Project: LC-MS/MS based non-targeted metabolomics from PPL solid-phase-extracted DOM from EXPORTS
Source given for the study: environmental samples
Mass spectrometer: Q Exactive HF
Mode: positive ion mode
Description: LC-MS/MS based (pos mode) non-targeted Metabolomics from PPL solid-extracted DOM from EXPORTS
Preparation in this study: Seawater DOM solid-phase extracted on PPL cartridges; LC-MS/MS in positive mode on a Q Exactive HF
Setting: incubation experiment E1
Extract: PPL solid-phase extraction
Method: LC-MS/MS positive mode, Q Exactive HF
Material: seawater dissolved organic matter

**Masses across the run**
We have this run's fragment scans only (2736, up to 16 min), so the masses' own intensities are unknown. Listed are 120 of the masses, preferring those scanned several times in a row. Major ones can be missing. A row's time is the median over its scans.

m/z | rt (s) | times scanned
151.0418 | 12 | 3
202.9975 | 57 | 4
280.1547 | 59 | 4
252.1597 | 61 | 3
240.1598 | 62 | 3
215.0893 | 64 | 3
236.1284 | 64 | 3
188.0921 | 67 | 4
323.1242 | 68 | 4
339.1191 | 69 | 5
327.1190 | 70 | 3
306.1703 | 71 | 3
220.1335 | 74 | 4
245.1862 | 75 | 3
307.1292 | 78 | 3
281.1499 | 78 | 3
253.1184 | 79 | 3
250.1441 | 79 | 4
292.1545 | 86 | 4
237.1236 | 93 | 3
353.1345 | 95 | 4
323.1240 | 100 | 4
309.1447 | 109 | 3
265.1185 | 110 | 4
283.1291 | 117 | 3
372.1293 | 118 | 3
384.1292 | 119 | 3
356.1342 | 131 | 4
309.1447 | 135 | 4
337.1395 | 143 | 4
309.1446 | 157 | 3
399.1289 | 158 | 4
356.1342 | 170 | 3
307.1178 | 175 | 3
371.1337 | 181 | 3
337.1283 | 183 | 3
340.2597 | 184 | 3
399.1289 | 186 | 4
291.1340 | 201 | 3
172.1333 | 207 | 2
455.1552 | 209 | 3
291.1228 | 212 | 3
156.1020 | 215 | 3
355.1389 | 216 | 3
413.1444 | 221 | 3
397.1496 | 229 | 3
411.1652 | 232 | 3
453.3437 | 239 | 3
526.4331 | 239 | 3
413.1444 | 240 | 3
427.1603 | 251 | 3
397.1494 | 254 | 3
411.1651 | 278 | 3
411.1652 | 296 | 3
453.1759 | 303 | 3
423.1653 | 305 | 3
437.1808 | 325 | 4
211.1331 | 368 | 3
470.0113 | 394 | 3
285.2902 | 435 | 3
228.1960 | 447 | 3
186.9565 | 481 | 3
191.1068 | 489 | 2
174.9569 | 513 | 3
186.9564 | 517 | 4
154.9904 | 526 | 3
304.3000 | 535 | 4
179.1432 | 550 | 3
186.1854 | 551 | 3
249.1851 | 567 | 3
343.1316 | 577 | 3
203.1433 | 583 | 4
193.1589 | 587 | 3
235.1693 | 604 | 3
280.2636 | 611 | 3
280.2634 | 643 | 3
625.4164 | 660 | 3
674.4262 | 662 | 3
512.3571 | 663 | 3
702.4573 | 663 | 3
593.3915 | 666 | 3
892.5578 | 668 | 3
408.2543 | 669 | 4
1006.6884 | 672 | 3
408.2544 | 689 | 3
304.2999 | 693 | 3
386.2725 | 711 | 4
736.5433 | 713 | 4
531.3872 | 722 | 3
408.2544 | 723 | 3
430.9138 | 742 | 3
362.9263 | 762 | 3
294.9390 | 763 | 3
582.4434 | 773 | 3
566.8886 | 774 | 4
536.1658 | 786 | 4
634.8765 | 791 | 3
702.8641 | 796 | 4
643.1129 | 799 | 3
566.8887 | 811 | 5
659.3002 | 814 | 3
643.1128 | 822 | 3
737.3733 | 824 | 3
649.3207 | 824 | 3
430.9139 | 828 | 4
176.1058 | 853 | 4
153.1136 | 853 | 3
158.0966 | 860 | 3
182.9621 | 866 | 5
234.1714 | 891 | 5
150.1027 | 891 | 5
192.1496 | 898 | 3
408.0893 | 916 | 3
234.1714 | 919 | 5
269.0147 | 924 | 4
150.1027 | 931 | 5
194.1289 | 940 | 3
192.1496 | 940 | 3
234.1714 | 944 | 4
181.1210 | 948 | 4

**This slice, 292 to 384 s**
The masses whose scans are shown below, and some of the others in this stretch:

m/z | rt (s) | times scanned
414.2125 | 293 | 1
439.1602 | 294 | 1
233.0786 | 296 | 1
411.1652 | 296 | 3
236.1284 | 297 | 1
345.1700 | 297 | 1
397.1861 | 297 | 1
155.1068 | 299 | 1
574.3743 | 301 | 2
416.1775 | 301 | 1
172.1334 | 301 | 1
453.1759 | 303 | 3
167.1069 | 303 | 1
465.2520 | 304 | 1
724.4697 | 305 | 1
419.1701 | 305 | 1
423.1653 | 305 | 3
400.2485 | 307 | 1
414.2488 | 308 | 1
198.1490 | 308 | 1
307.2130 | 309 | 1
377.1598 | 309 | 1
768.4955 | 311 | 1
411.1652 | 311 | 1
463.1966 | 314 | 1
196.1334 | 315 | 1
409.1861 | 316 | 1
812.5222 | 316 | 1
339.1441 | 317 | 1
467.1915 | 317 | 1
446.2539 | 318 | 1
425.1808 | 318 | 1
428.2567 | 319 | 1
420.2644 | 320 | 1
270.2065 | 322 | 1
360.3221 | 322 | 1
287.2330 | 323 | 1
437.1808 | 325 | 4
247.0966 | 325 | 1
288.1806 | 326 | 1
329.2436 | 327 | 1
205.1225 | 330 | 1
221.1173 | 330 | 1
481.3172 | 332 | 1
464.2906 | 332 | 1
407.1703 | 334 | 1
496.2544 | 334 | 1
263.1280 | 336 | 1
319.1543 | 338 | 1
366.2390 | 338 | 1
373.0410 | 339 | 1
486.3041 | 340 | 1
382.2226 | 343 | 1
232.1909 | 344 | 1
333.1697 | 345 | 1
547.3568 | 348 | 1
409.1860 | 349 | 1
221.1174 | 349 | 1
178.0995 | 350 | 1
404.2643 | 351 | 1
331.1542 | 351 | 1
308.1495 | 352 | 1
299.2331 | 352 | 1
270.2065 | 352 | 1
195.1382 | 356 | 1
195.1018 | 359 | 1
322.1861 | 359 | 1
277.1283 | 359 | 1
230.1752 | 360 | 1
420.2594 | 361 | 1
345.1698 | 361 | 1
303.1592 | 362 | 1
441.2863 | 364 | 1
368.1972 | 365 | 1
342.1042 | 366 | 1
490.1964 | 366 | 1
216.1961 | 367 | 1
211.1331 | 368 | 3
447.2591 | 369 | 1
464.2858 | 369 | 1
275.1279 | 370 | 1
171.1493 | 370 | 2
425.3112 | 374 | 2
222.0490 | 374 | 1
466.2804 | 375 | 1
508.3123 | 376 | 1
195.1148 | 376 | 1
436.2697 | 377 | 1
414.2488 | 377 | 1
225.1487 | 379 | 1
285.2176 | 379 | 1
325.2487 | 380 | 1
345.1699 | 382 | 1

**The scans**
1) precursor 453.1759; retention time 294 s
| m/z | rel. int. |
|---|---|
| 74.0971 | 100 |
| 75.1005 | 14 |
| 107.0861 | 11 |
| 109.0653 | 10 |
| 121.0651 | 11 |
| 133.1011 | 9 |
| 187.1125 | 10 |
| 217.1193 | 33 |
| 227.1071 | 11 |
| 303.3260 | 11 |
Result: Ion formula probably C22H29O10+. This scan alone may not settle the call. Much of the strong signal is not assigned to this ion.

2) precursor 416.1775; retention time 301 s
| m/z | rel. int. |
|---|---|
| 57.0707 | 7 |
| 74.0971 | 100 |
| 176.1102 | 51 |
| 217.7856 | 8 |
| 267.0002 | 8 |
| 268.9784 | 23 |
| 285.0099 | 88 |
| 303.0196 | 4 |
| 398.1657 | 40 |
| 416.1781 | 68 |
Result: Likely siloxane background ion.

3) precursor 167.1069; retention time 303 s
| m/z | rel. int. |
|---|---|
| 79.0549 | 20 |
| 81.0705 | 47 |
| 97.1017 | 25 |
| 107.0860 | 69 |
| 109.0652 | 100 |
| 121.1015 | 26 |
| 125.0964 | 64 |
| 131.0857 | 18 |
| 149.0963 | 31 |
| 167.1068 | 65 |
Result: Composition C10H15O2+; not identified further.
Fragment ions: 167.1068: precursor; 149.0963: C10H13O+ loss of H2O; 131.0857: C10H11+ loss of 2 H2O; 125.0964: C8H13O+ loss of C2H2O; 121.1015: C9H13+ loss of CH2O2; 109.0652: C7H9O+ loss of C3H6O; 107.0860: C8H11+ loss of C2H4O2; 97.1017: C7H13+ loss of C3H2O2; 81.0705: C6H9+ loss of C4H6O2; 79.0549: C6H7+ loss of C4H8O2

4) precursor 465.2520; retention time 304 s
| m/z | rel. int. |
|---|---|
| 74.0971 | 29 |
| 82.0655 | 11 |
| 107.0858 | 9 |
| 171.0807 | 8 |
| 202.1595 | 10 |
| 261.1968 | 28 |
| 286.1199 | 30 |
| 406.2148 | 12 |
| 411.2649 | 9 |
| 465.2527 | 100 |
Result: Low-mass fragments fit 107.0858 C8H11+, 82.0655 C5H8N+, 74.0971 C4H12N+.

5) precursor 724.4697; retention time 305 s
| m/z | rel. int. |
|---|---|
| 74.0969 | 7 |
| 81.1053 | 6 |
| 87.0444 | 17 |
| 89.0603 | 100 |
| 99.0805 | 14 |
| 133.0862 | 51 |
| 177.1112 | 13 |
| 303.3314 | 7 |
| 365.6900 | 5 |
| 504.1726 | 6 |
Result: Ion formula probably C32H70NO16+.
Fragment ions: 133.0862: C6H13O3+; 99.0805: C6H11O+; 89.0603: C4H9O2+; 87.0444: C4H7O2+
Structure candidates for C32H66O16 [M+NH4]+, most likely first: OCCOCCOCCOCCOCCOCCOCCOCCCCOCCOCCOCCOCCOCCOCCOCCO (in silico), p=0.11; CCOCCOCCOCCOCCOCCOCCOCCOCCOCCOCCOCCOCCOCCOCCOCCO, p=0.04; other, p=0.85

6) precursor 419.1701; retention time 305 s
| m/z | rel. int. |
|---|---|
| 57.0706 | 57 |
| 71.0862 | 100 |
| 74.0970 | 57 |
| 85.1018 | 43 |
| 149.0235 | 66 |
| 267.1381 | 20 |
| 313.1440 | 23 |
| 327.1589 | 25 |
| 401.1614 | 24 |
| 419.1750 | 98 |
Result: C22H27O8+; most likely C22H26O8 as [M+H]+. No structure assigned.
Fragment ions: 419.1750: precursor; 401.1614: C22H25O7+ loss of H2O; 313.1440: C19H21O4+; 267.1381: C18H19O2+; 149.0235: C8H5O3+; 85.1018: C6H13+; 71.0862: C5H11+; 57.0706: C4H9+

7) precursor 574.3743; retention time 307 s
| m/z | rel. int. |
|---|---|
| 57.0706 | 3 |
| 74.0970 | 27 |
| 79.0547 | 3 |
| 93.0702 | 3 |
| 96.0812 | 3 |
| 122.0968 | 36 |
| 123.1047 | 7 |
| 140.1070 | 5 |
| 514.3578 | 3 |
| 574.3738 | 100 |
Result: Ion formula probably C33H52NO7+. This ion alone may not settle the call.
Fragment ions: 574.3738: precursor; 140.1070: C8H14NO+; 122.0968: C8H12N+; 96.0812: C6H10N+; 93.0702: C7H9+; 79.0547: C6H7+; 74.0970: C4H12N+; 57.0706: C4H9+

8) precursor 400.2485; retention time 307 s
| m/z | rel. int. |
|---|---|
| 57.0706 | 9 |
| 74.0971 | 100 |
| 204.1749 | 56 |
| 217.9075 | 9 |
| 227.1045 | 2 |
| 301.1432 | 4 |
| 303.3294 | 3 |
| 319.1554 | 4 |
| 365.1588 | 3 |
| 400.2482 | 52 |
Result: Tentative formulas, best first: C24H34NO4+ 0.82. If right, neutral C24H33NO4, [M+H]+. Under C24H34NO4+: fragments: 204.1749 C14H22N+, 74.0971 C4H12N+, 57.0706 C4H9+.

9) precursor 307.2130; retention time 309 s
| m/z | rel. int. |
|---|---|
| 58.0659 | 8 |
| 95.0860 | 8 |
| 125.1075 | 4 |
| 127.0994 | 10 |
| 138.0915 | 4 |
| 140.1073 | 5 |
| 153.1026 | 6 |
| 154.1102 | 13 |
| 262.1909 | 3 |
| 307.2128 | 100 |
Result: The ion at 154.1102 would be the monomer if this is a proton-bound dimer. Low-mass fragments fit 153.1026 C8H13N2O+, 140.1073 C8H14NO+, 138.0915 C8H12NO+, 125.1075 C7H13N2+, 95.0860 C7H11+, 58.0659 C3H8N+. Tentative formulas, best first: C16H27N4O2+ 0.38.

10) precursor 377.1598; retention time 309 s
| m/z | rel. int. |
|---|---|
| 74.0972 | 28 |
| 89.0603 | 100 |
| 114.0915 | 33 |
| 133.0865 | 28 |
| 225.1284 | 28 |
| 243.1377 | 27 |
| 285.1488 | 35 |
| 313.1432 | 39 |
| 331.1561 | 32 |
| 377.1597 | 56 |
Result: C20H25O7+; most likely C20H24O7 as [M+H]+. No structure assigned.
Fragment ions: 377.1597: precursor; 331.1561: C19H23O5+ loss of CH2O2; 285.1488: C18H21O3+ loss of C2H4O4; 243.1377: C16H19O2+; 225.1284: C16H17O+; 133.0865: C6H13O3+; 89.0603: C4H9O2+

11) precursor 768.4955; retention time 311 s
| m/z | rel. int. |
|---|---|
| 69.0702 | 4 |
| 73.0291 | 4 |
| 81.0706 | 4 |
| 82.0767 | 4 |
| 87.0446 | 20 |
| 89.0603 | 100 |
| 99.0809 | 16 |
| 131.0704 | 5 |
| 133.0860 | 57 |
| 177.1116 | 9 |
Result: C34H74NO17+; most likely C34H70O17 as [M+NH4]+. No structure assigned.
Fragment ions: 133.0860: C6H13O3+; 131.0704: C6H11O3+; 99.0809: C6H11O+; 89.0603: C4H9O2+; 87.0446: C4H7O2+; 81.0706: C6H9+
Structure candidates for C34H70O17 [M+NH4]+, most likely first: CCC(CO)(COCCOCCOCCOCCOCCOCCOCCO)COCCOCCOCCOCCOCCOCCOCCO (in silico), p=0.07; CCC(COCCOCCOCCOCCO)(COCCOCCOCCOCCOCCO)COCCOCCOCCOCCOCCO (in silico), p=0.04; other, p=0.89

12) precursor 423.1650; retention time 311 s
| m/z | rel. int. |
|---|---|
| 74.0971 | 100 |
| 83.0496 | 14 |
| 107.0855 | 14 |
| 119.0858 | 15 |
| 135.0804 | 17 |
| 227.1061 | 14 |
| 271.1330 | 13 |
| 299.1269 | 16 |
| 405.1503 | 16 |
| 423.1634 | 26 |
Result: Ion formula probably C21H27O9+.
Fragment ions: 423.1634: precursor; 271.1330: C17H19O3+; 135.0804: C9H11O+; 119.0858: C9H11+; 107.0855: C8H11+; 83.0496: C5H7O+

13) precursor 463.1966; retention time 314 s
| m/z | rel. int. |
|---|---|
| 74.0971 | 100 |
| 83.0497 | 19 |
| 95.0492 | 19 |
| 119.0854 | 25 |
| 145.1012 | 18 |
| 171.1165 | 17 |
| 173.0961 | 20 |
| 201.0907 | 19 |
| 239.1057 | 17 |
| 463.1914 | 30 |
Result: Ion formula probably C24H31O9+.
Fragment ions: 201.0907: C13H13O2+; 173.0961: C12H13O+; 171.1165: C13H15+; 145.1012: C11H13+; 119.0854: C9H11+; 95.0492: C6H7O+; 83.0497: C5H7O+

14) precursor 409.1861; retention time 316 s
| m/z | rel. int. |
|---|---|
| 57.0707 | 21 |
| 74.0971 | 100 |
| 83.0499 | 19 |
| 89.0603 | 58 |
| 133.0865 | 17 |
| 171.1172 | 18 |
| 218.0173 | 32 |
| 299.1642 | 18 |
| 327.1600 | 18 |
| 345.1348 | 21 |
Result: Ion formula probably C21H29O8+.
Fragment ions: 345.1348: C19H21O6+; 327.1600: C20H23O4+; 299.1642: C19H23O3+; 171.1172: C13H15+; 133.0865: C6H13O3+; 89.0603: C4H9O2+; 83.0499: C5H7O+; 57.0707: C4H9+

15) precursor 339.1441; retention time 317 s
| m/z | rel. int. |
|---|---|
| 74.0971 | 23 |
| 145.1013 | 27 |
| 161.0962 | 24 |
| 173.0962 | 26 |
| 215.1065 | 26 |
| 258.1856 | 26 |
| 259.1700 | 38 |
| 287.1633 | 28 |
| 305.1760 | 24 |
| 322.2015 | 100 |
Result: C17H23O7+; most likely C17H22O7 as [M+H]+. No structure assigned.
Fragment ions: 215.1065: C14H15O2+; 173.0962: C12H13O+; 161.0962: C11H13O+; 145.1013: C11H13+

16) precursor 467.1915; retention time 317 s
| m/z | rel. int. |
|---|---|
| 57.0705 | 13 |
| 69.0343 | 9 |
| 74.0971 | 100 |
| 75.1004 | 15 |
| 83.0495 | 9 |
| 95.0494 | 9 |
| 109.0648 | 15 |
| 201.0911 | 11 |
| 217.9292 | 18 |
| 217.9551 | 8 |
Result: Ion formula probably C23H31O10+. Much of the strong signal is not assigned to this ion.

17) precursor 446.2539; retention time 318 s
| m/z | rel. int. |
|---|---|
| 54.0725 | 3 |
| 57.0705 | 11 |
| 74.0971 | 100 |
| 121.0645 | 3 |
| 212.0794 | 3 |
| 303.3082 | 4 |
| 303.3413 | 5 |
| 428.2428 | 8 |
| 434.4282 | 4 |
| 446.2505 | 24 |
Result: Low-mass fragments fit 74.0971 C4H12N+, 57.0705 C4H9+.

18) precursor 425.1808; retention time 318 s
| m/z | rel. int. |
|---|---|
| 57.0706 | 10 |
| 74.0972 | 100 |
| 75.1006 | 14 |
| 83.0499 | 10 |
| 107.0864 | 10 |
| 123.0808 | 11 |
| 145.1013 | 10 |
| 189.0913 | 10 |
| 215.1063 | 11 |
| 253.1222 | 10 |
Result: Ion formula probably C21H29O9+. Much of the strong signal is not assigned to this ion.

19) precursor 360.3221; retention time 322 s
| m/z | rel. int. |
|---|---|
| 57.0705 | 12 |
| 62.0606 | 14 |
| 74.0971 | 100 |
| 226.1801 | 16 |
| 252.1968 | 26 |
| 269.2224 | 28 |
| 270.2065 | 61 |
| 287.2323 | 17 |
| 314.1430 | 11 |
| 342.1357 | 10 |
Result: Low-mass fragments fit 74.0971 C4H12N+, 62.0606 C2H8NO+, 57.0705 C4H9+. Tentative formulas, best first: C19H42N3O3+ 0.09.

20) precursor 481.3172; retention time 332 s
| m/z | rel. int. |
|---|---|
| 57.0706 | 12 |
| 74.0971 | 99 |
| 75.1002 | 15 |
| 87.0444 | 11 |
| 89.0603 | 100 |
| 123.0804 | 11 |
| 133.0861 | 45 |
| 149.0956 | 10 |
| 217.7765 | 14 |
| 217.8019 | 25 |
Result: Low-mass fragments fit 133.0861 C6H13O3+, 123.0804 C8H11O+, 89.0603 C4H9O2+, 87.0444 C4H7O2+, 74.0971 C4H12N+, 57.0706 C4H9+. Often a marker: 133.0861 (polyethylene glycol unit), 89.0603 (polyethylene glycol unit); isomers are possible.

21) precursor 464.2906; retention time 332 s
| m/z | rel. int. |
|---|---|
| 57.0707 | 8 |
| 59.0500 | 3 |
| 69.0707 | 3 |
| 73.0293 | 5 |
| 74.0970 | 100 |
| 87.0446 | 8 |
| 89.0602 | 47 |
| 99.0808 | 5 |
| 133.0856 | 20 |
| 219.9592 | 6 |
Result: Low-mass fragments fit 89.0602 C4H9O2+, 87.0446 C4H7O2+, 74.0970 C4H12N+. Often a marker: 89.0602 (polyethylene glycol unit); isomers are possible.

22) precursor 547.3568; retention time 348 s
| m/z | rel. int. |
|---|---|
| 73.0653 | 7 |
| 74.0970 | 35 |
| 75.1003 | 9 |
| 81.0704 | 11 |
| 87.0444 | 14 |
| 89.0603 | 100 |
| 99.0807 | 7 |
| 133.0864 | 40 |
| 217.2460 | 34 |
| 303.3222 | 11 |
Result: Low-mass fragments fit 133.0864 C6H13O3+, 99.0807 C6H11O+, 89.0603 C4H9O2+, 87.0444 C4H7O2+, 81.0704 C6H9+, 74.0970 C4H12N+, 73.0653 C4H9O+. Often a marker: 133.0864 (polyethylene glycol unit), 89.0603 (polyethylene glycol unit); isomers are possible.

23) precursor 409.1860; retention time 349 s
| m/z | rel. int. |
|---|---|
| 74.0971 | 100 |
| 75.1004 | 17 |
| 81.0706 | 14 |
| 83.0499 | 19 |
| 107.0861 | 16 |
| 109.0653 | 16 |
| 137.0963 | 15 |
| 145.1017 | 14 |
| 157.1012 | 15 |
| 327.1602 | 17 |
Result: Ion formula probably C21H29O8+. This scan alone may not settle the call.
Fragment ions: 327.1602: C20H23O4+; 157.1012: C12H13+; 145.1017: C11H13+; 137.0963: C9H13O+; 109.0653: C7H9O+; 107.0861: C8H11+; 83.0499: C5H7O+; 81.0706: C6H9+

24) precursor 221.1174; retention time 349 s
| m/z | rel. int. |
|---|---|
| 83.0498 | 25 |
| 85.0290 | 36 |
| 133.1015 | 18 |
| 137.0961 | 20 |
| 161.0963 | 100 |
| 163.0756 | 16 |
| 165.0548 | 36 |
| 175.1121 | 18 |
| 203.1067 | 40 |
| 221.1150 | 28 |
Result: Composition C13H17O3+; not identified further.
Fragment ions: 203.1067: C13H15O2+ loss of H2O; 175.1121: C12H15O+ loss of CH2O2; 165.0548: C9H9O3+ loss of C4H8; 163.0756: C10H11O2+ loss of C3H6O; 161.0963: C11H13O+ loss of C2H4O2; 137.0961: C9H13O+ loss of C4H4O2; 133.1015: C10H13+ loss of C3H4O3; 85.0290: C4H5O2+; 83.0498: C5H7O+

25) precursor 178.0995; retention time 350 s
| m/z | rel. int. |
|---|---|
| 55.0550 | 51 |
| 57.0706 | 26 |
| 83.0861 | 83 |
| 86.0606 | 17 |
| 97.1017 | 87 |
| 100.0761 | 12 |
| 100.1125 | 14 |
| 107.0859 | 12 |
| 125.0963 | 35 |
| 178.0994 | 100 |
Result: C8H17ClNO+; most likely C8H16ClNO as [M+H]+. No structure assigned.
Fragment ions: 178.0994: precursor; 100.1125: C6H14N+ loss of C2H3ClO; 100.0761: C5H10NO+ loss of C3H7Cl; 97.1017: C7H13+ loss of CH4ClNO; 86.0606: C4H8NO+ loss of C4H9Cl; 83.0861: C6H11+ loss of C2H6ClNO; 57.0706: C4H9+; 55.0550: C4H7+
Structure candidates for C8H16ClNO [M+H]+, most likely first: 8-chlorooctanamide, NC(=O)CCCCCCCCl, p=0.34; 3-chlorooctanamide, CCCCCC(Cl)CC(N)=O, p=0.06; other, p=0.60

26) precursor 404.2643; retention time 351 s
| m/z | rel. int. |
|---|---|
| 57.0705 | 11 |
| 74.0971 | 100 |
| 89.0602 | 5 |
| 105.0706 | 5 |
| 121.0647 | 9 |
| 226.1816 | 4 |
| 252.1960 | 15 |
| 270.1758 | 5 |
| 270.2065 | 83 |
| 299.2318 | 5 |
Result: Ion formula probably C20H38NO7+. This scan alone may not settle the call.
Fragment ions: 270.2065: C15H28NO3+; 252.1960: C15H26NO2+; 226.1816: C13H24NO2+; 121.0647: C8H9O+; 105.0706: C8H9+; 89.0602: C4H9O2+; 57.0705: C4H9+

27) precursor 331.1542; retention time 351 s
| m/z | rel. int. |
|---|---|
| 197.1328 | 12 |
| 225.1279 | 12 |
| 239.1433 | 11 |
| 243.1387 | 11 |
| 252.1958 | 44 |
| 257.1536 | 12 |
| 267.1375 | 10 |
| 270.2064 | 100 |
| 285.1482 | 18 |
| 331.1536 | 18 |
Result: C19H23O5+; most likely C19H22O5 as [M+H]+. No structure assigned. Much of the strong signal is not assigned to this ion.

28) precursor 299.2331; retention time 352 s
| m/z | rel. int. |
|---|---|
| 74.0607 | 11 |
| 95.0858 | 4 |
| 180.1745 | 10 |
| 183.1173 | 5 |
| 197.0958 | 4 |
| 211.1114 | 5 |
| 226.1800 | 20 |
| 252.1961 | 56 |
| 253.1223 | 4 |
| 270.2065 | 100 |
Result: Ion formula probably C16H31N2O3+. This scan alone may not settle the call.
Fragment ions: 270.2065: C15H28NO3+ loss of CH3N; 252.1961: C15H26NO2+ loss of CH5NO; 226.1800: C13H24NO2+ loss of C3H7NO; 180.1745: C12H22N+; 95.0858: C7H11+; 74.0607: C3H8NO+

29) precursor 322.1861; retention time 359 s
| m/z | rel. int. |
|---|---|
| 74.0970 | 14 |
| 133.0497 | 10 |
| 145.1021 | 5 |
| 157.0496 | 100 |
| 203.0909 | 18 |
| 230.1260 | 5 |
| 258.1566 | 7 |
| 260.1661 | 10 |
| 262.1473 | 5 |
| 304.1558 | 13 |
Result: C14H28NO7+; most likely C14H24O7 as [M+NH4]+. No structure assigned.
Fragment ions: 157.0496: C7H9O4+; 145.1021: C11H13+; 133.0497: C5H9O4+
Structure candidates for C14H24O7 [M+NH4]+, most likely first: CCCCOC(=O)CC(O)(CC(=O)OCC)C(=O)OCC, p=0.08; CCOC(=O)CC(O)(CC(=O)OC(C)(C)C)C(=O)OCC (in silico), p=0.08; triethyl 2-ethoxypropane-1,2,3-tricarboxylate, CCOC(=O)CC(CC(=O)OCC)(OCC)C(=O)OCC, p=0.03; other, p=0.81

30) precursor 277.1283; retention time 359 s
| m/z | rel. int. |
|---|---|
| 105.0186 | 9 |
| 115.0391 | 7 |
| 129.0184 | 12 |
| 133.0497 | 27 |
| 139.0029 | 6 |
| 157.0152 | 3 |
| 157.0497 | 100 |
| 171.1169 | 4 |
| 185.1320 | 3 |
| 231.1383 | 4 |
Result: [M+H]+ of C12H20O7; best candidate, uncertain: Triethyl citrate, CCOC(=O)CC(O)(CC(=O)OCC)C(=O)OCC.
Fragment ions: 157.0497: C7H9O4+; 133.0497: C5H9O4+; 129.0184: C5H5O4+; 115.0391: C5H7O3+; 105.0186: C3H5O4+
Structure candidates for C12H20O7 [M+H]+, most likely first: Triethyl citrate, CCOC(=O)CC(O)(CC(=O)OCC)C(=O)OCC, p=0.62; other, p=0.38

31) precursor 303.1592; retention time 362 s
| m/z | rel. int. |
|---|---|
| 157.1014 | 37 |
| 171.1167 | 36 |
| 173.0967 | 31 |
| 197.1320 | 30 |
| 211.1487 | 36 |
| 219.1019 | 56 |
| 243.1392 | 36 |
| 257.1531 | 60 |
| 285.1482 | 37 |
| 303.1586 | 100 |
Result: Composition C18H23O4+; not identified further.
Fragment ions: 303.1586: precursor; 243.1392: C16H19O2+ loss of C2H4O2; 219.1019: C13H15O3+ loss of C5H8O; 211.1487: C16H19+ loss of C2H4O4; 173.0967: C12H13O+; 171.1167: C13H15+; 157.1014: C12H13+

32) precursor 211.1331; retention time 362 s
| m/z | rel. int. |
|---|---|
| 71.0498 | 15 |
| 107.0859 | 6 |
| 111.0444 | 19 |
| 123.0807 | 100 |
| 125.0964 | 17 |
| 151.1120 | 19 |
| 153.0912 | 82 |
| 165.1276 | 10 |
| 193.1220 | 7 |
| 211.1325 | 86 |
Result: Composition C12H19O3+; not identified further.
Fragment ions: 211.1325: precursor; 193.1220: C12H17O2+ loss of H2O; 165.1276: C11H17O+ loss of CH2O2; 153.0912: C9H13O2+ loss of C3H6O; 151.1120: C10H15O+ loss of C2H4O2; 125.0964: C8H13O+ loss of C4H6O2; 123.0807: C8H11O+ loss of C4H8O2; 111.0444: C6H7O2+; 107.0859: C8H11+; 71.0498: C4H7O+

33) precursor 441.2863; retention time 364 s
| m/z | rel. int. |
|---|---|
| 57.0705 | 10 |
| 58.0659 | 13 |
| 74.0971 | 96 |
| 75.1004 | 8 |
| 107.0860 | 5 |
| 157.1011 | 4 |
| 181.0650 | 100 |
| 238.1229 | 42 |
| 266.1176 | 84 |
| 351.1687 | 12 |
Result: Low-mass fragments fit 74.0971 C4H12N+, 57.0705 C4H9+. Tentative formulas, best first: C25H37N4O3+ 0.32.

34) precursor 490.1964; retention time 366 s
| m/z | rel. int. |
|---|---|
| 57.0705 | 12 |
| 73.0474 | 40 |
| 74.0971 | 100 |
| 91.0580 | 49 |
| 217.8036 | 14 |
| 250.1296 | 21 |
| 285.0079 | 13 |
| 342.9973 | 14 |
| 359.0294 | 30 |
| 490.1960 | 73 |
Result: Low-mass fragments fit 74.0971 C4H12N+, 57.0705 C4H9+.

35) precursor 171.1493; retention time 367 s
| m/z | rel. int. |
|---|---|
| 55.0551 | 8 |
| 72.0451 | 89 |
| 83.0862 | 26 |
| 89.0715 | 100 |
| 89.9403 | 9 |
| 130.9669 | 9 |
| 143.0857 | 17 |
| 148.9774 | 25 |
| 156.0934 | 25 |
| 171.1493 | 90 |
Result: [M+H]+ of C9H18N2O; best candidate, uncertain: 3-Cyclohexyl-1,1-dimethylurea, CN(C)C(=O)NC1CCCCC1.
Fragment ions: 171.1493: precursor; 89.0715: C3H9N2O+ loss of C6H10; 83.0862: C6H11+ loss of C3H8N2O; 72.0451: C3H6NO+ loss of C6H13N; 55.0551: C4H7+
Structure candidates for C9H18N2O [M+H]+, most likely first: 3-Cyclohexyl-1,1-dimethylurea, CN(C)C(=O)NC1CCCCC1, p=0.55; other, p=0.45

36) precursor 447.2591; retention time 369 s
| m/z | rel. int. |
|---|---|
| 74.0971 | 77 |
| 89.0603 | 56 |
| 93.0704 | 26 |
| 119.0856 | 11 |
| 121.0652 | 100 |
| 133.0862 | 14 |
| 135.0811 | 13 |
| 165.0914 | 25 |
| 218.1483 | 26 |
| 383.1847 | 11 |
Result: C22H39O9+; most likely C22H38O9 as [M+H]+. No structure assigned.
Fragment ions: 165.0914: C10H13O2+; 135.0811: C9H11O+; 133.0862: C6H13O3+; 121.0652: C8H9O+; 119.0856: C9H11+; 93.0704: C7H9+; 89.0603: C4H9O2+
Structure candidates for C22H38O9 [M+H]+, most likely first: OCCOCCOCCOCCOCCOCCOCCOCCOc1ccccc1, p=0.36; other, p=0.64

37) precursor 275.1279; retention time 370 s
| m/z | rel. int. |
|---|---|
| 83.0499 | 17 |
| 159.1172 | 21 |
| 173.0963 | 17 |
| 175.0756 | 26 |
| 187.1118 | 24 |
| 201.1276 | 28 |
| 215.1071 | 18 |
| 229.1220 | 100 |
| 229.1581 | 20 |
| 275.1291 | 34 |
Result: Composition C16H19O4+; not identified further.
Fragment ions: 275.1291: precursor; 215.1071: C14H15O2+ loss of C2H4O2; 201.1276: C14H17O+ loss of C2H2O3; 187.1118: C13H15O+ loss of C3H4O3; 175.0756: C11H11O2+; 173.0963: C12H13O+; 159.1172: C12H15+; 83.0499: C5H7O+

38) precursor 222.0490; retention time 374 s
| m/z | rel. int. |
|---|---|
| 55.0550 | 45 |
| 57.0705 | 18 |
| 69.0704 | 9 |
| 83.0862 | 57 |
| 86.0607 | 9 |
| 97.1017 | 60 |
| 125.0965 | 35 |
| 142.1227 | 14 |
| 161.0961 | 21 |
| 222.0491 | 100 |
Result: Ion formula probably C8H17BrNO+.
Fragment ions: 222.0491: precursor; 142.1227: C8H16NO+ loss of HBr; 97.1017: C7H13+; 86.0607: C4H8NO+; 83.0862: C6H11+; 69.0704: C5H9+; 57.0705: C4H9+; 55.0550: C4H7+
Structure candidates for C8H16BrNO [M+H]+, most likely first: CCCCCC(Br)CC(N)=O (in silico), p=0.06; 8-bromooctanamide, NC(=O)CCCCCCCBr, p=0.04; other, p=0.90

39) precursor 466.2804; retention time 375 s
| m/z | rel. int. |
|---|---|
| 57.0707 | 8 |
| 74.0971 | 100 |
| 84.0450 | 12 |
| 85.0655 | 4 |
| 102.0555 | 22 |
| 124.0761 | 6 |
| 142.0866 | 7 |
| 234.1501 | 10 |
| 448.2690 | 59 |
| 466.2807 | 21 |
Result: Ion formula probably C25H40NO7+.
Fragment ions: 466.2807: precursor; 234.1501: C14H20NO2+; 142.0866: C7H12NO2+; 124.0761: C7H10NO+; 102.0555: C4H8NO2+; 85.0655: C5H9O+; 84.0450: C4H6NO+; 74.0971: C4H12N+; 57.0707: C4H9+

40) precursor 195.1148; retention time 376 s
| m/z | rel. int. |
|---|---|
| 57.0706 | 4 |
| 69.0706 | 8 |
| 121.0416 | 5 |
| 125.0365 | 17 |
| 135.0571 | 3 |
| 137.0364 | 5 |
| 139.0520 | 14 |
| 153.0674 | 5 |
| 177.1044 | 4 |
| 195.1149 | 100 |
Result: [M+H]+ of C8H19O3P; a weak lead is Octylphosphonic acid, CCCCCCCCP(=O)(O)O or something close to it.
Fragment ions: 195.1149: precursor; 153.0674: C5H14O3P+ loss of C3H6; 139.0520: C4H12O3P+ loss of C4H8; 137.0364: C4H10O3P+ loss of C4H10; 125.0365: C3H10O3P+ loss of C5H10; 69.0706: C5H9+; 57.0706: C4H9+
Structure candidates for C8H19O3P [M+H]+, most likely first: Octylphosphonic acid, CCCCCCCCP(=O)(O)O, p=0.28; other, p=0.72

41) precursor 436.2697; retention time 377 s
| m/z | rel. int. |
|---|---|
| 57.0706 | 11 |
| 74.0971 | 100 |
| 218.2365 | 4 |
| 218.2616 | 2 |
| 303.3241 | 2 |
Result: Low-mass fragments fit 74.0971 C4H12N+, 57.0706 C4H9+. Tentative formulas, best first: C24H38NO6+ 0.64.

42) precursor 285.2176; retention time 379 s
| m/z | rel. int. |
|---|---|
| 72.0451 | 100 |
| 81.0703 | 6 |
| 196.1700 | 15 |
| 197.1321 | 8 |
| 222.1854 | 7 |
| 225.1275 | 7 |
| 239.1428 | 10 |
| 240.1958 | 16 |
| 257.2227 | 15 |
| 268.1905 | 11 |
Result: Ion formula probably C15H29N2O3+.
Fragment ions: 257.2227: C14H29N2O2+ loss of CO; 240.1958: C14H26NO2+ loss of CH3NO; 222.1854: C14H24NO+ loss of CH5NO2; 196.1700: C12H22NO+ loss of C3H7NO2; 81.0703: C6H9+; 72.0451: C3H6NO+

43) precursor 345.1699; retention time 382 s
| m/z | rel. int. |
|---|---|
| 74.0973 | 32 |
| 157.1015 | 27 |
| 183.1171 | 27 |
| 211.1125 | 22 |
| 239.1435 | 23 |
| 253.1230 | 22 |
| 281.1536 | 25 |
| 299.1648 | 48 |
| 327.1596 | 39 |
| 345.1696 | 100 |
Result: Composition C20H25O5+; not identified further.
Fragment ions: 345.1696: precursor; 327.1596: C20H23O4+ loss of H2O; 299.1648: C19H23O3+ loss of CH2O2; 281.1536: C19H21O2+ loss of CH2O2 + H2O; 253.1230: C17H17O2+ loss of C3H8O3; 239.1435: C17H19O+; 211.1125: C15H15O+; 183.1171: C14H15+; 157.1015: C12H13+

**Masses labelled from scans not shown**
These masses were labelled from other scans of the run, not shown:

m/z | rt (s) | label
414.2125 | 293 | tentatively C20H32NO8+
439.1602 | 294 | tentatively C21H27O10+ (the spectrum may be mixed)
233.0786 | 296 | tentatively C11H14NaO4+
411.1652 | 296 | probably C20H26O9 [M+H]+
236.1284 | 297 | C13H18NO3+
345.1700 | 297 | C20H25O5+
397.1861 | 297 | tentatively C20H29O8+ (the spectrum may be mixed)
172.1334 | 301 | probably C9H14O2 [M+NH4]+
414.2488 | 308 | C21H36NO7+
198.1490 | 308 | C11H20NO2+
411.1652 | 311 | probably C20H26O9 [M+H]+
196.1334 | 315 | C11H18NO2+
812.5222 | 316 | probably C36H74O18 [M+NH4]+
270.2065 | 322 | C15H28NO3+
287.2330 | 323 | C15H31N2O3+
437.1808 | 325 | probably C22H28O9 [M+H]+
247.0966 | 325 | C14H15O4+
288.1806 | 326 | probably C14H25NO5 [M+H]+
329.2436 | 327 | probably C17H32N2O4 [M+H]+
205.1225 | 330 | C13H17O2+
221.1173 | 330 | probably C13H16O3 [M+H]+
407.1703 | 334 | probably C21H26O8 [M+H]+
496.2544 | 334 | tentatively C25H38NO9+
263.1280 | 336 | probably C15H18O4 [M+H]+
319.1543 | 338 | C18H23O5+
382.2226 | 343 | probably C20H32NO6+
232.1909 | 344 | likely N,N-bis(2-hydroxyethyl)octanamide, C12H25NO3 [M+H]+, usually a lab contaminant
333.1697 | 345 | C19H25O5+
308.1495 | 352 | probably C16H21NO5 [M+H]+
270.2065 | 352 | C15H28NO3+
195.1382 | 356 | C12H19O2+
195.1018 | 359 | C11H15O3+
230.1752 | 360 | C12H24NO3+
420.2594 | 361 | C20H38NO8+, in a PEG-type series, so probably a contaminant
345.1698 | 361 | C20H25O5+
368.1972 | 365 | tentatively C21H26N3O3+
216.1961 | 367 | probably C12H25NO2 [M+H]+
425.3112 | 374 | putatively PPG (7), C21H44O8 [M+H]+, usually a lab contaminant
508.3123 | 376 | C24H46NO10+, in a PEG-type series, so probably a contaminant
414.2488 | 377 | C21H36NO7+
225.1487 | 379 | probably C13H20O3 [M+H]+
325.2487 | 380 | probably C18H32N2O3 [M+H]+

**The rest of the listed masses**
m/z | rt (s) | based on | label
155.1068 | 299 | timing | probably [M+H]+ of the molecule that gives 172.1334 (C9H14O2)
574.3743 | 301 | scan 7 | tentatively C33H52NO7+
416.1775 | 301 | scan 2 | probably a siloxane background ion
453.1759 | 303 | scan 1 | tentatively C22H29O10+ (the spectrum may be mixed)
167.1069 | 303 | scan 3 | C10H15O2+
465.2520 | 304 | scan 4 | unlabelled
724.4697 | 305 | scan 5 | tentatively C32H70NO16+
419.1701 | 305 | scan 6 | probably C22H26O8 [M+H]+
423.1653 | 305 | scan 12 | tentatively C21H27O9+
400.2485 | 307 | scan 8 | unlabelled
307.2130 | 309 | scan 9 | unlabelled
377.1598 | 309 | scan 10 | probably C20H24O7 [M+H]+
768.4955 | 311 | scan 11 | probably C34H70O17 [M+NH4]+
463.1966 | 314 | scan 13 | tentatively C24H31O9+
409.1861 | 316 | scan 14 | tentatively C21H29O8+
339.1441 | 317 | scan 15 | probably C17H22O7 [M+H]+
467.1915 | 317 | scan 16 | tentatively C23H31O10+ (the spectrum may be mixed)
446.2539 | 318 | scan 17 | unlabelled
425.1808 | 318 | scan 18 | tentatively C21H29O9+ (the spectrum may be mixed)
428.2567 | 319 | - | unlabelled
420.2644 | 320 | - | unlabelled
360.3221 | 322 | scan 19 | unlabelled
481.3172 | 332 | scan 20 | unlabelled
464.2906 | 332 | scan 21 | unlabelled
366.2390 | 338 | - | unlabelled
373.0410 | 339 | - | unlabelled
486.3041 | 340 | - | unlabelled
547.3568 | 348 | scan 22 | unlabelled
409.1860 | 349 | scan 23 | tentatively C21H29O8+
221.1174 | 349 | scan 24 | C13H17O3+
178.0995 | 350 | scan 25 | probably C8H16ClNO [M+H]+
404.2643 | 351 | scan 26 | tentatively C20H38NO7+
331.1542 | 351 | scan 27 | probably C19H22O5 [M+H]+ (the spectrum may be mixed)
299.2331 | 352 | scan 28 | tentatively C16H31N2O3+
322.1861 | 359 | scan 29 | probably C14H24O7 [M+NH4]+
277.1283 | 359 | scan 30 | tentatively Triethyl citrate, C12H20O7 [M+H]+, usually a lab contaminant
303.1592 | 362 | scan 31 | C18H23O4+
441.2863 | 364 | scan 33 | unlabelled
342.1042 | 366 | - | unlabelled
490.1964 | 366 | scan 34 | unlabelled
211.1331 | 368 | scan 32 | C12H19O3+
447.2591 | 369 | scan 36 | probably C22H38O9 [M+H]+
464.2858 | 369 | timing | probably [M+NH4]+ of the molecule that gives 447.2591 (C22H38O9)
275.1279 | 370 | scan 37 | C16H19O4+
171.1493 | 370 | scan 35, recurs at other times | tentatively 3-Cyclohexyl-1,1-dimethylurea, C9H18N2O [M+H]+ (perhaps background, or a peak's tail)
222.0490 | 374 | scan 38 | tentatively C8H17BrNO+
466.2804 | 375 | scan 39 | tentatively C25H40NO7+
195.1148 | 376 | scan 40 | tentatively Octylphosphonic acid or an isomer, C8H19O3P [M+H]+, usually a lab contaminant
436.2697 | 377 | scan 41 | unlabelled
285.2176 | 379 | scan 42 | tentatively C15H29N2O3+
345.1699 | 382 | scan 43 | C20H25O5+

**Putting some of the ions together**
- At 301 s, 2 masses probably come from one molecule, C9H14O2: 172.1334 [M+NH4]+ and 155.1068 [M+H]+.
- At 369 s, 2 masses probably come from one molecule, C22H38O9: 447.2591 [M+H]+ and 464.2858 [M+NH4]+.